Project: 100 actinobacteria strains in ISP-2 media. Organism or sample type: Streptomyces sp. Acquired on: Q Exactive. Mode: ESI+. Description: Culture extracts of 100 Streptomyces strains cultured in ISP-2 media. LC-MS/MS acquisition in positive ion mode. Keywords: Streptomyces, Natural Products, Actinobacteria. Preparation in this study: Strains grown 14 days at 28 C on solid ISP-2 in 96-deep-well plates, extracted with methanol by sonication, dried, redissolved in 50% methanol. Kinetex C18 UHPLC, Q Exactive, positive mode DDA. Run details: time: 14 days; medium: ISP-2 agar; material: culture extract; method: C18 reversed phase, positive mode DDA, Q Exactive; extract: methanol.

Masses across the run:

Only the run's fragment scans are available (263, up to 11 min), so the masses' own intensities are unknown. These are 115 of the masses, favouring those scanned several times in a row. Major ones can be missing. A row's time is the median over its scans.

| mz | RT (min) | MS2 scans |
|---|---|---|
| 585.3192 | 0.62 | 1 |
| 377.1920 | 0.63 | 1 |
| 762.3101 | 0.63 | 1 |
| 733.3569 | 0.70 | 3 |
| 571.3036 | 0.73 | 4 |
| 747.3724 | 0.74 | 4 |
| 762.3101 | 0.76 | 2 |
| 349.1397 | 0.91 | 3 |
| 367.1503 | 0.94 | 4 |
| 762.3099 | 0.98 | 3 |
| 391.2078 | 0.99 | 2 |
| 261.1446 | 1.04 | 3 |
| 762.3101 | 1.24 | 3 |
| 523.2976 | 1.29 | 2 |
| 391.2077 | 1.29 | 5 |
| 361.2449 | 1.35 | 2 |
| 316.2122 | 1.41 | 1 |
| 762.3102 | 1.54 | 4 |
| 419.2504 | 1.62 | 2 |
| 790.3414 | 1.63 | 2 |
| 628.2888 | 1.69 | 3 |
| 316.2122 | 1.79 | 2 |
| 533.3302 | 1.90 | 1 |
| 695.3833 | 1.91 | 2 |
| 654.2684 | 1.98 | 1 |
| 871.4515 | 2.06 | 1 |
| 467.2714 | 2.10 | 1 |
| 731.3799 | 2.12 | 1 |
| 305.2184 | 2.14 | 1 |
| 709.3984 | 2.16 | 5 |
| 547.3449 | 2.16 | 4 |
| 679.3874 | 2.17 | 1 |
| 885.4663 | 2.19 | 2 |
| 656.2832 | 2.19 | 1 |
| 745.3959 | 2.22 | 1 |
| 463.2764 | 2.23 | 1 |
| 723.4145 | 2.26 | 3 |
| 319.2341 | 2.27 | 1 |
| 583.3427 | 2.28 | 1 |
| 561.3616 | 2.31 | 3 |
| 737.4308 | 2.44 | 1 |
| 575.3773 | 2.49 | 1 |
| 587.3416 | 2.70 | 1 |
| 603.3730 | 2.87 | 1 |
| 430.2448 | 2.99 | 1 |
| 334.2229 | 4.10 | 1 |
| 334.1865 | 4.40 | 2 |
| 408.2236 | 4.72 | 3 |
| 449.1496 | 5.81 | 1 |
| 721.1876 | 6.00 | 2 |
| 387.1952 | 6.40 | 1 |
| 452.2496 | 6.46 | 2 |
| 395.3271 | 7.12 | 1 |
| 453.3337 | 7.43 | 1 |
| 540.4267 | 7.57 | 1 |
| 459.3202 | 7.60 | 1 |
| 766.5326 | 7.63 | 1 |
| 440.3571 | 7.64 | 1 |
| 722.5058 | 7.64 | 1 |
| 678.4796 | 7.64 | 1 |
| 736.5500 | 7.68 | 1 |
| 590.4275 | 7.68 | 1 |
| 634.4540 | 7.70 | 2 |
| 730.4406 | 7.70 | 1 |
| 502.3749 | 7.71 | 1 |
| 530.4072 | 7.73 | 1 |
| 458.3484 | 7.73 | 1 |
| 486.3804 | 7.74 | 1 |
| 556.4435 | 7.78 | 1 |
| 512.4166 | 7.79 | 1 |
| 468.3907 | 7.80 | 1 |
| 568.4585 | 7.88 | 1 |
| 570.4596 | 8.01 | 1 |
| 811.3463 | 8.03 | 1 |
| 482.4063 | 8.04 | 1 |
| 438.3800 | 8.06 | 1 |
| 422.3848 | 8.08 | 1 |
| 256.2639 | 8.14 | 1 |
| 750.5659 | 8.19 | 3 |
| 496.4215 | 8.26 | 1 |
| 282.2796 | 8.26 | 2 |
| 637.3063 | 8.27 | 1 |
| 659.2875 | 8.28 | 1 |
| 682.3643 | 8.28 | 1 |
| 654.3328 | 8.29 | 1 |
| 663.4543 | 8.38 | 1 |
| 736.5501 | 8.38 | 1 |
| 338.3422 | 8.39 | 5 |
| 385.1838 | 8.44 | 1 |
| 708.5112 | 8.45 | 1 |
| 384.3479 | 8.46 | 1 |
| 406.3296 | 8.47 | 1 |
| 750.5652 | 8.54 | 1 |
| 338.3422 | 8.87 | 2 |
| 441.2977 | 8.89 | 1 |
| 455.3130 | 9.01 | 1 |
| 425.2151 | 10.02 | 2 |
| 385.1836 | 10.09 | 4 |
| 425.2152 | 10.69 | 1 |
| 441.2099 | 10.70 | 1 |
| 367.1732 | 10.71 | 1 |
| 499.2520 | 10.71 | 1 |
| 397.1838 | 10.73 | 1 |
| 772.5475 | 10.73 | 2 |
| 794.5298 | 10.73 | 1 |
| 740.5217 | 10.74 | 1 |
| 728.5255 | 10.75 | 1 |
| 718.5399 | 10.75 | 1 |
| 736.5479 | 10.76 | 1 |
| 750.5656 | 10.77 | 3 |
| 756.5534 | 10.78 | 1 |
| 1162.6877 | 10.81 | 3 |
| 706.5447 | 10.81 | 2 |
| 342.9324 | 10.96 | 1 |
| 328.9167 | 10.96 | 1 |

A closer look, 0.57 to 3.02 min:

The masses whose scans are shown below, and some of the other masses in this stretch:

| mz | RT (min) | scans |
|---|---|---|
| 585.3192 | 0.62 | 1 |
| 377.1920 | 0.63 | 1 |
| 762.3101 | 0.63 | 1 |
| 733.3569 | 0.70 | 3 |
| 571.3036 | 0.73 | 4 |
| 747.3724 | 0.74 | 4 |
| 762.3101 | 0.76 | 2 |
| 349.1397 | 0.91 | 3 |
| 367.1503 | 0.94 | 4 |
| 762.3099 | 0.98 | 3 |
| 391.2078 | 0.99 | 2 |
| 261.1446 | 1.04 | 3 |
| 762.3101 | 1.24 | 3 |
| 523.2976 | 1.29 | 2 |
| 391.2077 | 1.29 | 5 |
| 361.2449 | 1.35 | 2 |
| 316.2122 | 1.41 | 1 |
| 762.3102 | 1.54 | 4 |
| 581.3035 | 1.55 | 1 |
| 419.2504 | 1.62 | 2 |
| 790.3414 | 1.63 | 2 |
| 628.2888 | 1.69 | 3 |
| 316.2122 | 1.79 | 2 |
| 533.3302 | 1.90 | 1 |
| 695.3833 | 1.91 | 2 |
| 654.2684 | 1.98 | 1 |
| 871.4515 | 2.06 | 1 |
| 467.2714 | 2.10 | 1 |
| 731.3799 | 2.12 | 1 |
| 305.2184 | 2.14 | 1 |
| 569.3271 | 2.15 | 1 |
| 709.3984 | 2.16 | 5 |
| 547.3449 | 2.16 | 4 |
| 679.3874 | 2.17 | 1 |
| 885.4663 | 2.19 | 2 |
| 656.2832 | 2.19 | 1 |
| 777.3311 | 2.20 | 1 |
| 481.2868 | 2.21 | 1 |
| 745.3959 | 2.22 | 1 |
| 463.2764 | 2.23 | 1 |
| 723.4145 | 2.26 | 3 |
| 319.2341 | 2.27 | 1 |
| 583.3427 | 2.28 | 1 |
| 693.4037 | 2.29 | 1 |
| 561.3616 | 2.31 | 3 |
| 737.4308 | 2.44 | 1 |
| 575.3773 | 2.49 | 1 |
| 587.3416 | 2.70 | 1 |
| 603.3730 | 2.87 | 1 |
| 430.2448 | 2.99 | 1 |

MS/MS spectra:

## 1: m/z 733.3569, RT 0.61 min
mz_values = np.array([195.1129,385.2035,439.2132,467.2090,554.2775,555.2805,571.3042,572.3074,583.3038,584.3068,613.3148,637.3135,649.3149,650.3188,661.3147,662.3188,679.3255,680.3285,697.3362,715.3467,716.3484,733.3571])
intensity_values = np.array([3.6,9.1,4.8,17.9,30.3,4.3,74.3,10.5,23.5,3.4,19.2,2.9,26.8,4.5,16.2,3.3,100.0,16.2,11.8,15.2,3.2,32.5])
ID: Precursor loses H2O to 715.3467, 2 H2O to 697.3362, 3 H2O to 679.3255, C6H10O5 to 571.3042. Tentative formulas, best first: C41H48F3N4O5+ 0.89; C37H53N2O13+ 0.08. Top candidate: [M+H]+ of C41H47F3N4O5. If C41H48F3N4O5+: peaks explained: 715.3467 C41H46F3N4O4+, 697.3362 C41H44F3N4O3+, 679.3255 C41H42F3N4O2+, 554.2775 C35H35F3N3+.

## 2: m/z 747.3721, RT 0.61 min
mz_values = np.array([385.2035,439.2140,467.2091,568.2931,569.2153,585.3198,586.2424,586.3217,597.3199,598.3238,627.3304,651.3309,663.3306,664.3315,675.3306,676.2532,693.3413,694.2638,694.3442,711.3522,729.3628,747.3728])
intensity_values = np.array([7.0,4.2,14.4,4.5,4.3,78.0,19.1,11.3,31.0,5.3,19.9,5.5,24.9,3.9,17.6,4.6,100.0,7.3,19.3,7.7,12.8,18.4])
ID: Precursor loses H2O to 729.3628, 3 H2O to 693.3413, C6H10O5 to 585.3198.

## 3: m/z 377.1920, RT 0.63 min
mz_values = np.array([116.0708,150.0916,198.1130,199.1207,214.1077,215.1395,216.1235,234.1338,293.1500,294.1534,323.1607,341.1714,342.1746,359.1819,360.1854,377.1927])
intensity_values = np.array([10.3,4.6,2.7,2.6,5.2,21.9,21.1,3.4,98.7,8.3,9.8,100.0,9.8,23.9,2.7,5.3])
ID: C16H29N2O8+; most likely C16H28N2O8 as [M+H]+. No structure assigned. Class: Carboxylic acids and derivatives.
Assigned peaks: m/z 116.0708 C5H10NO2+; m/z 150.0916 C9H12NO+; m/z 214.1077 C10H16NO4+ loss of C6H13NO4; m/z 215.1395 C10H19N2O3+ loss of C6H10O5; m/z 216.1235 C10H18NO4+ loss of C6H11NO4; m/z 293.1500 C15H21N2O4+; m/z 323.1607 C16H23N2O5+ loss of 3 H2O; m/z 341.1714 C16H25N2O6+ loss of 2 H2O; m/z 359.1819 C16H27N2O7+ loss of H2O; m/z 377.1927 precursor
Structure candidates for C16H28N2O8 [M+H]+, most likely first: 12% CC(C)C(NCC(=O)C(O)C(O)C(O)CO)C(=O)N1CCCC1C(=O)O (in silico); 88% not listed

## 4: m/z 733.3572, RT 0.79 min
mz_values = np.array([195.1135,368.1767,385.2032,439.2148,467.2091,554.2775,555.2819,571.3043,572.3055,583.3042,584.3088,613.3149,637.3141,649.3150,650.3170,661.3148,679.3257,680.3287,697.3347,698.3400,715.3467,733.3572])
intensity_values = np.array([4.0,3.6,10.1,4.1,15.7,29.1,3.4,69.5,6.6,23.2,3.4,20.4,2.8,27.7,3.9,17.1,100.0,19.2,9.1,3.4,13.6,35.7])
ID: Formula only (level 4): C41H47F3N4O5, [M+H]+.
Assigned peaks: m/z 554.2775 C35H35F3N3+ loss of C6H13NO5; m/z 571.3043 C35H38F3N4+ loss of C6H10O5; m/z 679.3257 C41H42F3N4O2+ loss of 3 H2O; m/z 697.3347 C41H44F3N4O3+ loss of 2 H2O; m/z 715.3467 C41H46F3N4O4+ loss of H2O; m/z 733.3572 precursor

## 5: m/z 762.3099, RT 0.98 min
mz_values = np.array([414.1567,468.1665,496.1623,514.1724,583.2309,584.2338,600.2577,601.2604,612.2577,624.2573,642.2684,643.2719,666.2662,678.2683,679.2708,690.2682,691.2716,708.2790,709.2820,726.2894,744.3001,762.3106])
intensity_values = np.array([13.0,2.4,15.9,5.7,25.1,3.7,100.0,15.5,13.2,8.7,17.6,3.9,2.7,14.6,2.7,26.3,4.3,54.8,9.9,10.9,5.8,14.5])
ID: Precursor loses 2 H2O to 726.2894, 3 H2O to 708.2790, C6H10O5 to 600.2577.

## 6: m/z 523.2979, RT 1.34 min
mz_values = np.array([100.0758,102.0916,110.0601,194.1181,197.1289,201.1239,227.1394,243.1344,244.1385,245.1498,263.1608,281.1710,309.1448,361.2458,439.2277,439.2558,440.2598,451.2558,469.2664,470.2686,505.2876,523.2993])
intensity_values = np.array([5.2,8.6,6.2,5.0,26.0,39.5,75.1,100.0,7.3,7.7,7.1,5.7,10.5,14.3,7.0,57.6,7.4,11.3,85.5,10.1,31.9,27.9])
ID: C22H43N4O10+; most likely C22H42N4O10 as [M+H]+. No structure assigned.
Assigned peaks: m/z 100.0758 C5H10NO+; m/z 102.0916 C5H12NO+; m/z 110.0601 C6H8NO+; m/z 194.1181 C11H16NO2+; m/z 197.1289 C10H17N2O2+; m/z 201.1239 C9H17N2O3+; m/z 227.1394 C11H19N2O3+; m/z 243.1344 C11H19N2O4+; m/z 245.1498 C11H21N2O4+; m/z 263.1608 C11H23N2O5+; m/z 281.1710 C11H25N2O6+; m/z 439.2277 C18H35N2O10+ loss of C4H8N2; m/z 469.2664 C22H37N4O7+ loss of 3 H2O; m/z 505.2876 C22H41N4O9+ loss of H2O; m/z 523.2993 precursor
Structure candidates for C22H42N4O10 [M+H]+, most likely first: 12% CC(=O)N(O)CCCCCNC(=O)CCC(=O)N(O)CCCCCNCC1(O)OC(CO)C(O)C1O (in silico); 88% not listed

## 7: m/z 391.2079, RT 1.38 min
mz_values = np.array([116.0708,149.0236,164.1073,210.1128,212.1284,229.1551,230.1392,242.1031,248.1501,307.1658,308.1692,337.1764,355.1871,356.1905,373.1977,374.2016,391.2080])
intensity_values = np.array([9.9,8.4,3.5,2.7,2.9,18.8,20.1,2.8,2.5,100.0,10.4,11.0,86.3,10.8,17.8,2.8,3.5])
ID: C17H31N2O8+; most likely C17H30N2O8 as [M+H]+. No structure assigned. Class: Carboxylic acids and derivatives.
Assigned peaks: m/z 116.0708 C5H10NO2+; m/z 149.0236 C8H5O3+; m/z 229.1551 C11H21N2O3+ loss of C6H10O5; m/z 230.1392 C11H20NO4+ loss of C6H11NO4; m/z 307.1658 C16H23N2O4+; m/z 337.1764 C17H25N2O5+ loss of 3 H2O; m/z 355.1871 C17H27N2O6+ loss of 2 H2O; m/z 373.1977 C17H29N2O7+ loss of H2O; m/z 391.2080 precursor
Structure candidates for C17H30N2O8 [M+H]+, most likely first: 15% CC(C)CC(NCC(=O)C(O)C(O)C(O)CO)C(=O)N1CCCC1C(=O)O (in silico); 85% not listed

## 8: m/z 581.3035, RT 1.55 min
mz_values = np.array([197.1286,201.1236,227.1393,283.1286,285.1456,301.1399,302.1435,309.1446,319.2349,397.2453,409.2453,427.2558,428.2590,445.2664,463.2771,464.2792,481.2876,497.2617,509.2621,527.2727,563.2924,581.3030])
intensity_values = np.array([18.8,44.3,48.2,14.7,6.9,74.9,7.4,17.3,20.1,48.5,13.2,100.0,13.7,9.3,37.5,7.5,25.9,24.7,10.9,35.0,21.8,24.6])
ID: C24H45N4O12+; most likely C24H44N4O12 as [M+H]+. No structure assigned.
Assigned peaks: m/z 197.1286 C10H17N2O2+; m/z 201.1236 C9H17N2O3+; m/z 227.1393 C11H19N2O3+; m/z 283.1286 C13H19N2O5+; m/z 285.1456 C13H21N2O5+; m/z 301.1399 C13H21N2O6+; m/z 309.1446 C15H21N2O5+; m/z 319.2349 C14H31N4O4+; m/z 463.2771 C20H39N4O8+ loss of C4H6O4; m/z 481.2876 C20H41N4O9+ loss of C4H4O3; m/z 527.2727 C24H39N4O9+ loss of 3 H2O; m/z 563.2924 C24H43N4O11+ loss of H2O; m/z 581.3030 precursor
Structure candidates for C24H44N4O12 [M+H]+, most likely first: 16% O=C(O)CCC(=O)N(O)CCCCCNC(=O)CCC(=O)N(O)CCCCCNCC1(O)OC(CO)C(O)C1O (in silico); 84% not listed

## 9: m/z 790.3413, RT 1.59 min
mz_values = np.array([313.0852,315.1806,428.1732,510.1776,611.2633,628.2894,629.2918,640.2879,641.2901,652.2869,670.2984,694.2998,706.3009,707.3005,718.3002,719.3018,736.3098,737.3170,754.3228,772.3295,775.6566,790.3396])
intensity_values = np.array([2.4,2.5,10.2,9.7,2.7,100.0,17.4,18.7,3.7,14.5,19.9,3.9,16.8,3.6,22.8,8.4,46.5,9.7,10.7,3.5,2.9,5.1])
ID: Precursor loses 2 H2O to 754.3228, 3 H2O to 736.3098, C6H10O5 to 628.2894.

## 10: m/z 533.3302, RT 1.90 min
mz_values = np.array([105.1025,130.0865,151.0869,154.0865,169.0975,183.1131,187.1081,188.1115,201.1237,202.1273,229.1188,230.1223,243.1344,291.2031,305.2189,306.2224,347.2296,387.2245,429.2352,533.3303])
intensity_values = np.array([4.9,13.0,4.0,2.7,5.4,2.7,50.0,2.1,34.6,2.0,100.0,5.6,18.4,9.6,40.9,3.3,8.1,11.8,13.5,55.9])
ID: C23H45N6O8+; most likely C23H44N6O8 as [M+H]+. No structure assigned. Class: Fatty Acyls.
Assigned peaks: m/z 105.1025 C4H13N2O+; m/z 130.0865 C6H12NO2+; m/z 151.0869 C8H11N2O+; m/z 169.0975 C8H13N2O2+; m/z 187.1081 C8H15N2O3+; m/z 201.1237 C9H17N2O3+; m/z 291.2031 C12H27N4O4+; m/z 305.2189 C13H29N4O4+; m/z 347.2296 C15H31N4O5+ loss of C8H14N2O3; m/z 387.2245 C17H31N4O6+ loss of C6H14N2O2; m/z 429.2352 C19H33N4O7+ loss of C4H12N2O; m/z 533.3303 precursor

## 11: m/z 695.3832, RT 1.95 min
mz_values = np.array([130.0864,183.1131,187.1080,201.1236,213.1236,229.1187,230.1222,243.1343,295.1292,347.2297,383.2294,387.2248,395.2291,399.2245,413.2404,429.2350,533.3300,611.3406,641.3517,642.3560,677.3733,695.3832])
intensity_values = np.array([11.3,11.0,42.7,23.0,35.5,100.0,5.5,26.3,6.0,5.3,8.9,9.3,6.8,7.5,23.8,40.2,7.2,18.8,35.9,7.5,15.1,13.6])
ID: Precursor loses H2O to 677.3733, 3 H2O to 641.3517. Fragments with one fitting formula: 130.0864 C6H12NO2+.

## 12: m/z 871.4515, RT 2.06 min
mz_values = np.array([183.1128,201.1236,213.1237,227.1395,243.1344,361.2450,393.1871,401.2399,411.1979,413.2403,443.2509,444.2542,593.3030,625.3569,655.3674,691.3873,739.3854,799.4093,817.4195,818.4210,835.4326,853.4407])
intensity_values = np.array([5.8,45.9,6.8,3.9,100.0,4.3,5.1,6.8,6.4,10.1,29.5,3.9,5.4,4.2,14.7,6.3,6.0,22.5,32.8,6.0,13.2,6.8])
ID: Precursor loses 2 H2O to 835.4326, 3 H2O to 817.4195.

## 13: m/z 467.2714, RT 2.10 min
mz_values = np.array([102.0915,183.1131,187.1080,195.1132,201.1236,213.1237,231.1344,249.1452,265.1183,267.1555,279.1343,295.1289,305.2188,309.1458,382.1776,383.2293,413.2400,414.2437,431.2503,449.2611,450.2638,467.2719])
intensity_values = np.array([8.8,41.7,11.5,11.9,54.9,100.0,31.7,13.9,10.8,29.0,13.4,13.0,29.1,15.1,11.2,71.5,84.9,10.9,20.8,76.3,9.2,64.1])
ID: Precursor loses H2O to 449.2611, 2 H2O to 431.2503, 3 H2O to 413.2400, C6H10O5 to 305.2188. Fragments with one fitting formula: 102.0915 C5H12NO+.

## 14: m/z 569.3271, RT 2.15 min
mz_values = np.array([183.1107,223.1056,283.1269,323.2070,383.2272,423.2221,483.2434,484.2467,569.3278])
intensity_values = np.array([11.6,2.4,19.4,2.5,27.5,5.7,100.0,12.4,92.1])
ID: C24H46N6NaO8+; most likely C24H46N6O8 as [M+Na]+. No structure assigned. Class: Fatty Acyls.
Assigned peaks: m/z 183.1107 C7H16N2NaO2+; m/z 483.2434 C20H36N4NaO8+ loss of C4H10N2; m/z 569.3278 precursor
Structure candidates for C24H46N6O8 [M+Na]+, most likely first: 49% CC(=O)N(O)CCCCCNC(=O)CCC(=O)N(O)CCCCCNC(=O)CCC(=O)N(O)CCCCN; 6% CC(=O)N(O)CCCCN=C(O)CCC(=O)N(O)CCCCCN=C(O)CCC(=O)N(O)CCCCCN; 45% not listed

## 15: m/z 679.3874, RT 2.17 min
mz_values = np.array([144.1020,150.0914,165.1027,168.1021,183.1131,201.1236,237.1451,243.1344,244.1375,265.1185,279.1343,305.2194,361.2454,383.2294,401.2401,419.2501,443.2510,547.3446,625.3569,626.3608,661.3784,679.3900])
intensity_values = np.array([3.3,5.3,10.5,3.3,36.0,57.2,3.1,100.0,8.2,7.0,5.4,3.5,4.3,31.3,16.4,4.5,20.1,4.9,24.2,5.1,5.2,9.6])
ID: Precursor loses 3 H2O to 625.3569. Fragments with one fitting formula: 165.1027 C9H13N2O+, 150.0914 C9H12NO+. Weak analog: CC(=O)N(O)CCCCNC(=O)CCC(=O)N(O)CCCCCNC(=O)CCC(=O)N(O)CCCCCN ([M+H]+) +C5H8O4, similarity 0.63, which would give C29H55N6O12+.

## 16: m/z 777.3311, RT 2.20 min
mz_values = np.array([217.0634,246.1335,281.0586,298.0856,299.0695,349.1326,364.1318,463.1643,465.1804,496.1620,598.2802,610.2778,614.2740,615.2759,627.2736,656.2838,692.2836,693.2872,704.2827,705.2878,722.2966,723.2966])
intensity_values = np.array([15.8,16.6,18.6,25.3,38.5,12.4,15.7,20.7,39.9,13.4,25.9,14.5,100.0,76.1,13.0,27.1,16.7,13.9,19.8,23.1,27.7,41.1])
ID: Precursor loses 3 H2O to 723.2966, C6H10O5 to 615.2759.

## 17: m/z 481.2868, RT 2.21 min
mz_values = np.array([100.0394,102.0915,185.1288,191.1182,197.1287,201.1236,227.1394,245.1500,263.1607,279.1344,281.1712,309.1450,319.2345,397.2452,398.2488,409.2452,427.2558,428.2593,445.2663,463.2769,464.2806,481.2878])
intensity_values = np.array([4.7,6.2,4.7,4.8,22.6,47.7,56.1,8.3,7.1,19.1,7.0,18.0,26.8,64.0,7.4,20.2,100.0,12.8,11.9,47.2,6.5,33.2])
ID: Precursor loses H2O to 463.2769, 2 H2O to 445.2663, 3 H2O to 427.2558, C6H10O5 to 319.2345. Fragments with one fitting formula: 102.0915 C5H12NO+. Tentative formulas, best first: C20H41N4O9+ 0.40.

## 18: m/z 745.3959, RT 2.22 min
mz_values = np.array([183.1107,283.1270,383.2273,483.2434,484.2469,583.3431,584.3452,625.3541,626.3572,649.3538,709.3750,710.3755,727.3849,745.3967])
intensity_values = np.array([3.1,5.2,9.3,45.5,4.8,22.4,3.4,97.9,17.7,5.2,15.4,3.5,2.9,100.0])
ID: [M+Na]+ of C31H58N6O13; a weak lead is CC(=O)N(O)CCCCCNC(=O)CCC(=O)N(O)CCCCCNC(=O)CCC(=O)N(O)CCCCCNCC1(O)OC(CO)C(O)C1O or something close to it. Class: Organooxygen compounds. Another ion of the same compound would help confirm this.
Assigned peaks: m/z 583.3431 C25H48N6NaO8+ loss of C6H10O5; m/z 745.3967 precursor

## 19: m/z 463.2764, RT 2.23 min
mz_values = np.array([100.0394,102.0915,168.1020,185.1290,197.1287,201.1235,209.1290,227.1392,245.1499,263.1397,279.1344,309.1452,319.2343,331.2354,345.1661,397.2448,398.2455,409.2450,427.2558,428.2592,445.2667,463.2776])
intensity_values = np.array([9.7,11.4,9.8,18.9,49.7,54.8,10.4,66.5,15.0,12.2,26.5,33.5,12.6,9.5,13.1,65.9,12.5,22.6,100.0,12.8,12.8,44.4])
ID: Best ion formula, uncertain: C20H39N4O8+. Another ion of the same compound would help confirm this.
Assigned peaks: m/z 100.0394 C4H6NO2+; m/z 102.0915 C5H12NO+; m/z 168.1020 C9H14NO2+; m/z 185.1290 C9H17N2O2+; m/z 197.1287 C10H17N2O2+; m/z 201.1235 C9H17N2O3+; m/z 209.1290 C11H17N2O2+; m/z 227.1392 C11H19N2O3+; m/z 245.1499 C11H21N2O4+; m/z 319.2343 C14H31N4O4+ loss of C6H8O4; m/z 345.1661 C15H25N2O7+ loss of C5H14N2O; m/z 397.2448 C19H33N4O5+; m/z 409.2450 C20H33N4O5+ loss of 3 H2O; m/z 427.2558 C20H35N4O6+ loss of 2 H2O; m/z 445.2667 C20H37N4O7+ loss of H2O; m/z 463.2776 precursor

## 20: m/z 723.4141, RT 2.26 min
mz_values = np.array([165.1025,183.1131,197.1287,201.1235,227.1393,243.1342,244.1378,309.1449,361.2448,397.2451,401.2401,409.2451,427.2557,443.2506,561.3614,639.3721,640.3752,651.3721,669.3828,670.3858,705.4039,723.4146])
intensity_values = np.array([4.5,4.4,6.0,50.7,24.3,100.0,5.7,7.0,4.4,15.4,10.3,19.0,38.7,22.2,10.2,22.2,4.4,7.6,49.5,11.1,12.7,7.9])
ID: Comes out with scan 18, and together they fit one molecule, C31H58N6O13, as [M+Na]+ there and [M+H]+ here. [M+H]+ of C31H58N6O13; a weak lead is CC(=O)N(O)CCCCCNC(=O)CCC(=O)N(O)CCCCCNC(=O)CCC(=O)N(O)CCCCCNCC1(O)OC(CO)C(O)C1O or something close to it.
Assigned peaks: m/z 165.1025 C9H13N2O+; m/z 183.1131 C9H15N2O2+; m/z 197.1287 C10H17N2O2+; m/z 201.1235 C9H17N2O3+; m/z 227.1393 C11H19N2O3+; m/z 361.2448 C16H33N4O5+; m/z 561.3614 C25H49N6O8+ loss of C6H10O5; m/z 669.3828 C31H53N6O10+ loss of 3 H2O; m/z 705.4039 C31H57N6O12+ loss of H2O; m/z 723.4146 precursor
Structure candidates for C31H58N6O13 [M+H]+, most likely first: 39% CC(=O)N(O)CCCCCNC(=O)CCC(=O)N(O)CCCCCNC(=O)CCC(=O)N(O)CCCCCNCC1(O)OC(CO)C(O)C1O; 61% not listed

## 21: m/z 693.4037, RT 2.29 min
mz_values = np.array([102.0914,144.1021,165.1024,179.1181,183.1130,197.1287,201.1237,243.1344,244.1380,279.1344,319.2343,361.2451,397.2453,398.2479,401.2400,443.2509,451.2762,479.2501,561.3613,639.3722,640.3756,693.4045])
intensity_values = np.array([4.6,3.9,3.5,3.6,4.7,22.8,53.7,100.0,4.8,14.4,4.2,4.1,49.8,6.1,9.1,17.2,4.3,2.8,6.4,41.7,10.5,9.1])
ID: C30H57N6O12+; most likely C30H56N6O12 as [M+H]+. No structure assigned. Class: Organooxygen compounds.
Assigned peaks: m/z 102.0914 C5H12NO+; m/z 183.1130 C9H15N2O2+; m/z 197.1287 C10H17N2O2+; m/z 201.1237 C9H17N2O3+; m/z 319.2343 C14H31N4O4+; m/z 361.2451 C16H33N4O5+; m/z 451.2762 C19H39N4O8+; m/z 561.3613 C25H49N6O8+ loss of C5H8O4; m/z 639.3722 C30H51N6O9+ loss of 3 H2O; m/z 693.4045 precursor

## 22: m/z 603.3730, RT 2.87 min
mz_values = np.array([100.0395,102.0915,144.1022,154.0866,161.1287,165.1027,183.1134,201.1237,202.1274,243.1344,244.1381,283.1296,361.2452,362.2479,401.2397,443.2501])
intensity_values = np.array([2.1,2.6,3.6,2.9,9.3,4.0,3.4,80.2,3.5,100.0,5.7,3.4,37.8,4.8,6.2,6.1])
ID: [M+H]+ of C27H50N6O9; probably CC(=O)NCCCCCN(O)C(=O)CCC(=O)NCCCCCN(O)C(=O)CCC(=O)NCCCCCN(O)C(C)=O or a near isomer. Class: Fatty Acyls.
Assigned peaks: m/z 161.1287 C7H17N2O2+; m/z 201.1237 C9H17N2O3+; m/z 361.2452 C16H33N4O5+; m/z 401.2397 C18H33N4O6+; m/z 443.2501 C20H35N4O7+ loss of C7H16N2O2
Structure candidates for C27H50N6O9 [M+H]+, most likely first: 19% CC(=O)NCCCCCN(O)C(=O)CCC(=O)NCCCCCN(O)C(=O)CCC(=O)NCCCCCN(O)C(C)=O; 81% not listed

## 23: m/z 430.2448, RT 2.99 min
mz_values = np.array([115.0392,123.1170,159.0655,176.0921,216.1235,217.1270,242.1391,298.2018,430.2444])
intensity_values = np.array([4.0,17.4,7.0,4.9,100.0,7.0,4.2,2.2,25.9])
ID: Likely COC(=O)CCC(=O)OCCN1C(C)(C)CC(OC(=O)CCC(=O)OC)CC1(C)C (C21H35NO8, [M+H]+). Class: Carboxylic acids and derivatives.
Assigned peaks: m/z 123.1170 C9H15+; m/z 159.0655 C7H11O4+; m/z 176.0921 C7H14NO4+; m/z 216.1235 C10H18NO4+; m/z 242.1391 C12H20NO4+ loss of C9H16O4; m/z 430.2444 precursor
Structure candidates for C21H35NO8 [M+H]+, most likely first: 78% COC(=O)CCC(=O)OCCN1C(C)(C)CC(OC(=O)CCC(=O)OC)CC1(C)C; 22% not listed

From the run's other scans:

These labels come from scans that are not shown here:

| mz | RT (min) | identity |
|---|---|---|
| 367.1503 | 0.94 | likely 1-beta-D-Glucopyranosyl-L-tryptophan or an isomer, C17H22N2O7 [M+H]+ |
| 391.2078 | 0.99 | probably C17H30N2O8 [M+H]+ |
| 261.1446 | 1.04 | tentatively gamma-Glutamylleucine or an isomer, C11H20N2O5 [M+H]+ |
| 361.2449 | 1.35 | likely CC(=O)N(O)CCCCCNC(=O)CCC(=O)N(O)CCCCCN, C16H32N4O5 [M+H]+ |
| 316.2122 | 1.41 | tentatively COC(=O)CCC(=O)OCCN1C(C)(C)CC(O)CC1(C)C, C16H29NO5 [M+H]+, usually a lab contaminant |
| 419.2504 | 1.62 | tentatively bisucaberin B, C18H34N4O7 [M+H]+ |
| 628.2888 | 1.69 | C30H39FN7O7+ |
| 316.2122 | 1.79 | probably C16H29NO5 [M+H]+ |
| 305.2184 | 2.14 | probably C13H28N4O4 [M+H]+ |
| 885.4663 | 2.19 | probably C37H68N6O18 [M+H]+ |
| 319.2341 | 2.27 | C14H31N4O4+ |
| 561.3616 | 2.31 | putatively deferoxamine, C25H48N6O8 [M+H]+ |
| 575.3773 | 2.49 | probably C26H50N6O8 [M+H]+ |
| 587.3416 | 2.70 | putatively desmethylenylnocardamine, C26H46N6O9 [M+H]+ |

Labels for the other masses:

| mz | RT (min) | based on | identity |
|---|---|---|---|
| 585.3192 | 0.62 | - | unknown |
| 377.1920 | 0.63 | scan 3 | probably C16H28N2O8 [M+H]+ |
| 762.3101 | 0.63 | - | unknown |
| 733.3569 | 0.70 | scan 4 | probably C41H47F3N4O5 [M+H]+ |
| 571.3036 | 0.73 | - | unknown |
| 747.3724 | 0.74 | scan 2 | unknown |
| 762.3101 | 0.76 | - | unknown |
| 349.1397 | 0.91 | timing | probably [M+H-H2O]+ of the molecule that gives 367.1503 (likely 1-beta-D-Glucopyranosyl-L-tryptophan or an isomer) |
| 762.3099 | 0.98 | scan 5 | unknown |
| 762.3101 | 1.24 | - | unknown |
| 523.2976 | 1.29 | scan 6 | probably C22H42N4O10 [M+H]+ |
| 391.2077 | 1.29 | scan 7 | probably C17H30N2O8 [M+H]+ |
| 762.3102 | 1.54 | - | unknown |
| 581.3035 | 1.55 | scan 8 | probably C24H44N4O12 [M+H]+ |
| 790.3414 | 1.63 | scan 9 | unknown |
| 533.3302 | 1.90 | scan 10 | probably C23H44N6O8 [M+H]+ |
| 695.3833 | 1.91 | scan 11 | unknown |
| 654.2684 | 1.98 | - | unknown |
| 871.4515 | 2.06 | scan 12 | unknown |
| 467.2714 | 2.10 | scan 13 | unknown |
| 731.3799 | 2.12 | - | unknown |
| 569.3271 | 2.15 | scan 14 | probably C24H46N6O8 [M+Na]+ |
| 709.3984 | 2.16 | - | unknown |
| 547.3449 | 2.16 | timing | probably [M+H]+ of the molecule that gives 569.3271 (C24H46N6O8) |
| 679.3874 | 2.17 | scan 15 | unknown |
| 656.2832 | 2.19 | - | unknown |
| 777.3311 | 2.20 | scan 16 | unknown |
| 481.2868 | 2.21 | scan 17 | unknown |
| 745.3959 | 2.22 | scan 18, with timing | probably [M+Na]+ of the molecule that gives 723.4145 (C31H58N6O13) |
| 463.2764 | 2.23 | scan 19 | tentatively C20H39N4O8+ |
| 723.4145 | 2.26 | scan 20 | tentatively CC(=O)N(O)CCCCCNC(=O)CCC(=O)N(O)CCCCCNC(=O)CCC(=O)N(O)CCCCCNCC1(O)OC(CO)C(O)C1O or an isomer, C31H58N6O13 [M+H]+ |
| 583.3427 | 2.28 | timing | probably [M+Na]+ of the molecule that gives 561.3616 (putatively deferoxamine) |
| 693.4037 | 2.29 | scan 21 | probably C30H56N6O12 [M+H]+ |
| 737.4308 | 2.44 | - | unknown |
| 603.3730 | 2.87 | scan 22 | likely CC(=O)NCCCCCN(O)C(=O)CCC(=O)NCCCCCN(O)C(=O)CCC(=O)NCCCCCN(O)C(C)=O or an isomer, C27H50N6O9 [M+H]+ |
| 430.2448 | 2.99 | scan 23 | likely COC(=O)CCC(=O)OCCN1C(C)(C)CC(OC(=O)CCC(=O)OC)CC1(C)C, C21H35NO8 [M+H]+, usually a lab contaminant |

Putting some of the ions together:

- At 0.94 min, 2 masses probably come from one molecule, likely 1-beta-D-Glucopyranosyl-L-tryptophan or an isomer (C17H22N2O7): 367.1503 [M+H]+ and 349.1397 [M+H-H2O]+.
- At 2.15 min, 2 masses probably come from one molecule, C24H46N6O8: 569.3271 [M+Na]+ and 547.3449 [M+H]+.
- At 2.26 min, 2 masses probably come from one molecule, tentatively CC(=O)N(O)CCCCCNC(=O)CCC(=O)N(O)CCCCCNC(=O)CCC(=O)N(O)CCCCCNCC1(O)OC(CO)C(O)C1O or an isomer (C31H58N6O13): 723.4145 [M+H]+ and 745.3959 [M+Na]+.
- At 2.31 min, 2 masses probably come from one molecule, putatively deferoxamine (C25H48N6O8): 561.3616 [M+H]+ and 583.3427 [M+Na]+.